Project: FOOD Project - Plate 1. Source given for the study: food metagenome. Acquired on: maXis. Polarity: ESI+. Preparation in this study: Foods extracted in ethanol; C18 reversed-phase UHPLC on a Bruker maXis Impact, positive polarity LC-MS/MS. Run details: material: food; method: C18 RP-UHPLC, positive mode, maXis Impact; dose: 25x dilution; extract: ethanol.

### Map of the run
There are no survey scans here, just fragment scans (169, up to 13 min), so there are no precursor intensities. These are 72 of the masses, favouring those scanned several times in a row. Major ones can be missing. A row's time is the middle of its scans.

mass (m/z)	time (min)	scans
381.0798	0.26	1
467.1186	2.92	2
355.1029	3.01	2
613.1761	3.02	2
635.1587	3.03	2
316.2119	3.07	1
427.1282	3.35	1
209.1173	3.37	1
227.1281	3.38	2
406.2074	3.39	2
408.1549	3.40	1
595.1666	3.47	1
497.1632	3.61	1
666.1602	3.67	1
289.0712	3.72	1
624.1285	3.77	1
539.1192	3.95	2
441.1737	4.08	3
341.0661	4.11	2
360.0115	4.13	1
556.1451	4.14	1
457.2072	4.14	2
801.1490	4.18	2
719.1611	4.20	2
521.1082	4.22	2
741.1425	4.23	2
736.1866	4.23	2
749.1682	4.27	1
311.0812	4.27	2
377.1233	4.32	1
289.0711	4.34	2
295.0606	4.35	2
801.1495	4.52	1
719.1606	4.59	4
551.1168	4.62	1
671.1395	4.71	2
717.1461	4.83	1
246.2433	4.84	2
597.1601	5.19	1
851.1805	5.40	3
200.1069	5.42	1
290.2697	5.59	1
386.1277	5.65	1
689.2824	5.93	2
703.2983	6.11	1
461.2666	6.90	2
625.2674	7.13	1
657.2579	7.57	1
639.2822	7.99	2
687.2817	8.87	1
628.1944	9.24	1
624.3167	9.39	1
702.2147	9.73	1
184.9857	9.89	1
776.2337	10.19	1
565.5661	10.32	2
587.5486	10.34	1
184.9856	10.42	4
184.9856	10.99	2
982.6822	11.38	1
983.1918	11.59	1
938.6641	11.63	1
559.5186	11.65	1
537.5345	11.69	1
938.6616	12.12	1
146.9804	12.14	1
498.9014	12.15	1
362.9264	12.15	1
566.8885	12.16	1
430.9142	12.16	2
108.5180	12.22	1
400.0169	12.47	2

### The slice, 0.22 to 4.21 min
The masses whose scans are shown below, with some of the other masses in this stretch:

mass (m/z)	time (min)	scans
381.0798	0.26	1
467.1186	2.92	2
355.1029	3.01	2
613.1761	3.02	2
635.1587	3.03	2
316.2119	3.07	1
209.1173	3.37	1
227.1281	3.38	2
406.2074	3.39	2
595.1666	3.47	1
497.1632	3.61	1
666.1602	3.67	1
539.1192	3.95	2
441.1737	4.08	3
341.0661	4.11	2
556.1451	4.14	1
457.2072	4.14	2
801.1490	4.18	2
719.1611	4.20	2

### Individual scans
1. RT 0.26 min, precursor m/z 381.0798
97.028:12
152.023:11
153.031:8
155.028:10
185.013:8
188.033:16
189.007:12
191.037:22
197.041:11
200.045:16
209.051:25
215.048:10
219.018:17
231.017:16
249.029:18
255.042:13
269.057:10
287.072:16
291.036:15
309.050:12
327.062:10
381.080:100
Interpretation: Ion formula C15H18NaO10+; adduct and structure open. This scan alone may not settle the call.

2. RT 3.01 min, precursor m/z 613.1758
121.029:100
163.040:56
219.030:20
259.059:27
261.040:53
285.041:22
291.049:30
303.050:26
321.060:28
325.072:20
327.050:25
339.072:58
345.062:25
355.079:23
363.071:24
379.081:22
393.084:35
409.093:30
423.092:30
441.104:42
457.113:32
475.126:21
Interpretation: Tentatively O=C(CC(=O)c1c(O)c(C2OC(CO)C(O)C(O)C2O)c(O)c(C2OC(CO)C(O)C(O)C2O)c1O)c1ccc(O)cc1 or a related isomer (C27H32O16, [M+H]+).
Peaks:
  121.029 = C7H5O2+
  163.040 = C9H7O3+
  219.030 = C11H7O5+
  261.040 = C13H9O6+
  285.041 = C15H9O6+
  291.049 = C14H11O7+
  303.050 = C15H11O7+
  321.060 = C15H13O8+
  325.072 = C18H13O6+
  327.050 = C17H11O7+
  339.072 = C15H15O9+
  345.062 = C17H13O8+
  363.071 = C17H15O9+
  393.084 = C18H17O10+
  423.092 = C19H19O11+
  441.104 = C19H21O12+
  475.126 = C23H23O11+
Ranked candidates for C27H32O16 [M+H]+:
  O=C(CC(=O)c1c(O)c(C2OC(CO)C(O)C(O)C2O)c(O)c(C2OC(CO)C(O)C(O)C2O)c1O)c1ccc(O)cc1, p=0.41
  O=C1CC(O)(c2ccc(O)cc2)Oc2c1c(O)c(C1OC(CO)C(O)C(O)C1O)c(O)c2C1OC(CO)C(O)C(O)C1O, p=0.14
  other, p=0.45

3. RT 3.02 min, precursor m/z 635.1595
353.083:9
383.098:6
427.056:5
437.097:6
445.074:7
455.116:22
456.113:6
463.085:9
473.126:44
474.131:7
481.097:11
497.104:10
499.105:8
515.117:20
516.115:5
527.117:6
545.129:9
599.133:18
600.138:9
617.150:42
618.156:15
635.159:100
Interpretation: Comes out with scan 2, and the two masses fit one molecule, C27H32O16, as [M+H]+ there and [M+Na]+ here. That would make the ion C27H32NaO16+.
Peaks:
  383.098 = C17H19O10+
  445.074 = C19H18NaO11+
  455.116 = C18H24NaO12+
  456.113 = C16H24O15+•
  463.085 = C19H20NaO12+
  473.126 = C18H26NaO13+
  497.104 = C23H22NaO11+
  499.105 = C19H24NaO14+
  617.150 = C27H30NaO15+
  635.159 = precursor
Ranked candidates for C27H32O16 [M+Na]+:
  O=C1CC(O)(c2ccc(O)cc2)Oc2c1c(O)c(C1OC(CO)C(O)C(O)C1O)c(O)c2C1OC(CO)C(O)C(O)C1O, p=0.07
  O=C(CC(=O)c1c(O)c(C2OC(CO)C(O)C(O)C2O)c(O)c(C2OC(CO)C(O)C(O)C2O)c1O)c1ccc(O)cc1, p=0.06
  other, p=0.87

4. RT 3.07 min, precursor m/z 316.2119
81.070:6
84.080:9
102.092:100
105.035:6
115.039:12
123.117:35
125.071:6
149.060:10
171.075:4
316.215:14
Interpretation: Likely formula C16H29NO5 ([M+H]+, ion C16H30NO5+). Likely class: Fatty Acyls.
Peaks:
  81.070 = C6H9+
  84.080 = C5H10N+
  102.092 = C5H12NO+
  115.039 = C5H7O3+
  123.117 = C9H15+
  149.060 = C9H9O2+
  316.215 = precursor
Ranked candidates for C16H29NO5 [M+H]+:
  COC(=O)CCC(=O)OCCN1C(C)(C)CC(O)CC1(C)C, p=0.11
  CC1(C)CC(OC(=O)CCCC(=O)O)CC(C)(C)N1CCO (in silico), p=0.03
  COC(=O)CCC(=O)OC1CC(C)(C)N(CCO)C(C)(C)C1 (in silico), p=0.03
  other, p=0.83

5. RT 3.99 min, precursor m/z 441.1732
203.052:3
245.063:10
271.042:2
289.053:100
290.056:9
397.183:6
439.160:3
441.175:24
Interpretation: Likely formula C19H30O10 ([M+Na]+, ion C19H30NaO10+).
Peaks:
  245.063 = C8H14NaO7+
  289.053 = C9H14NaO9+
  397.183 = C18H30NaO8+
  441.175 = precursor

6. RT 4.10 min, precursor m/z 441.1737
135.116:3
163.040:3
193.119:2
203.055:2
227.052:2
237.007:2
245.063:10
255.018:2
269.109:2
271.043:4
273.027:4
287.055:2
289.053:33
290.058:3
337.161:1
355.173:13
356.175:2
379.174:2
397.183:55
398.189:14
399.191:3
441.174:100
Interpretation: Likely formula C19H30O10 ([M+Na]+, ion C19H30NaO10+).
Peaks:
  135.116 = C10H15+
  163.040 = C9H7O3+
  203.055 = C8H11O6+
  227.052 = C8H12NaO6+
  245.063 = C8H14NaO7+
  271.043 = C9H12NaO8+
  289.053 = C9H14NaO9+
  355.173 = C16H28NaO7+
  397.183 = C18H30NaO8+
  441.174 = precursor
Ranked candidates for C19H30O10 [M+Na]+:
  CC(C)C1=CC(OC2OC(COC(=O)CC(=O)O)C(O)C(O)C2O)C(C)(O)CC1, p=0.17
  C=CC(C)(O)CCC=C(C)COC1OC(COC(=O)CC(=O)O)C(O)C(O)C1O (in silico), p=0.05
  other, p=0.78

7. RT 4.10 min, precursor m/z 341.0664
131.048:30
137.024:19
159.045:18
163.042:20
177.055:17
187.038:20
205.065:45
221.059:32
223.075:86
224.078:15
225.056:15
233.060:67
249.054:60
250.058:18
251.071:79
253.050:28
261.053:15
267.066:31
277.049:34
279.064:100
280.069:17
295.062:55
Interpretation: Level 3: related to the [M+H]+ ion of 4-(3,4-dihydroxyphenyl)-6,7-dihydroxynaphthalene-2-carboxylic acid, O=C(O)c1cc(-c2ccc(O)c(O)c2)c2cc(O)c(O)cc2c1, with +CO (+27.9949 Da). That gives C18H12O7 ([M+H]+). The scaffold is a hypothesis.
Peaks:
  159.045 = C10H7O2+
  205.065 = C15H9O+
  223.075 = C15H11O2+
  225.056 = C14H9O3+
  233.060 = C16H9O2+
  251.071 = C16H11O3+
  267.066 = C16H11O4+
  277.049 = C17H9O4+
  279.064 = C17H11O4+

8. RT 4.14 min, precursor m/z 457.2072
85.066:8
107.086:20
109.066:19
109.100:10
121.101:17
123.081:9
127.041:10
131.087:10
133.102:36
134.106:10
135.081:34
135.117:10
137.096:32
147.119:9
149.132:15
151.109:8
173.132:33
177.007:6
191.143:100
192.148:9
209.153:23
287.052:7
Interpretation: Likely formula C22H32O10 ([M+H]+, ion C22H33O10+). Likely class: Fatty Acyls.
Peaks:
  85.066 = C5H9O+
  107.086 = C8H11+
  109.066 = C7H9O+
  121.101 = C9H13+
  123.081 = C8H11O+
  133.102 = C10H13+
  135.081 = C9H11O+
  135.117 = C10H15+
  137.096 = C9H13O+
  173.132 = C13H17+
  191.143 = C13H19O+
  209.153 = C13H21O2+
Ranked candidates for C22H32O10 [M+H]+:
  CC1=CC(=O)CC(C)(C)C1C=CC(C)OC1OC(COC(=O)CC(=O)O)C(O)C(O)C1O (in silico), p=0.19
  other, p=0.81

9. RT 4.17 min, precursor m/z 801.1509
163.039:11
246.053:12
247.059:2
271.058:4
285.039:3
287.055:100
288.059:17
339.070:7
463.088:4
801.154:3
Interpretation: Likely formula C36H32O21 ([M+H]+, ion C36H33O21+). Likely class: Flavonoids.
Peaks:
  163.039 = C9H7O3+
  246.053 = C13H10O5+•
  287.055 = C15H11O6+
  339.070 = C15H15O9+
  801.154 = precursor
Ranked candidates for C36H32O21 [M+H]+:
  O=C(C=Cc1ccc(O)c(O)c1)OC1C(OC2C(Oc3cc(O)c4c(=O)cc(-c5ccc(O)c(O)c5)oc4c3)OC(C(=O)O)C(O)C2O)OC(C(=O)O)C(O)C1O (in silico), p=0.14
  other, p=0.86

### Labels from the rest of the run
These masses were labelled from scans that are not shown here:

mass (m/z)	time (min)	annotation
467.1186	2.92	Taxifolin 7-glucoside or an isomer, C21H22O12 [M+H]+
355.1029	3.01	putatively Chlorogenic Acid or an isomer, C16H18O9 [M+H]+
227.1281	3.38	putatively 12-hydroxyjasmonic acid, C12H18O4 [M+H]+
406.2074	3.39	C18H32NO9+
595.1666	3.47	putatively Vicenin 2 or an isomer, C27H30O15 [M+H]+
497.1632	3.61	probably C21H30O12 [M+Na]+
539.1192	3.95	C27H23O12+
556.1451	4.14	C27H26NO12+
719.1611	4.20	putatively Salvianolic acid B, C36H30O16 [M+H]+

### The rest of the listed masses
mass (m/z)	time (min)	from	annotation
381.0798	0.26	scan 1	probably C15H18NaO10+
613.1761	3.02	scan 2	tentatively O=C(CC(=O)c1c(O)c(C2OC(CO)C(O)C(O)C2O)c(O)c(C2OC(CO)C(O)C(O)C2O)c1O)c1ccc(O)cc1 or an isomer, C27H32O16 [M+H]+
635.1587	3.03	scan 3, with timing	probably [M+Na]+ of the molecule that gives 613.1761 (C27H32O16)
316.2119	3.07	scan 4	probably C16H29NO5 [M+H]+
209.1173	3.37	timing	probably [M+H-H2O]+ of the molecule that gives 227.1281 (putatively 12-hydroxyjasmonic acid)
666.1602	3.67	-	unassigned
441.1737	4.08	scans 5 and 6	probably C19H30O10 [M+Na]+
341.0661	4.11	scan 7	probably C18H12O7 [M+H]+
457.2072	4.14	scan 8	probably C22H32O10 [M+H]+
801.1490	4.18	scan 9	probably C36H32O21 [M+H]+

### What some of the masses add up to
- At 3.02 min, 2 masses probably come from one molecule, tentatively O=C(CC(=O)c1c(O)c(C2OC(CO)C(O)C(O)C2O)c(O)c(C2OC(CO)C(O)C(O)C2O)c1O)c1ccc(O)cc1 or an isomer (C27H32O16): 613.1761 [M+H]+ and 635.1587 [M+Na]+.
- At 3.38 min, 2 masses probably come from one molecule, putatively 12-hydroxyjasmonic acid (C12H18O4): 227.1281 [M+H]+ and 209.1173 [M+H-H2O]+.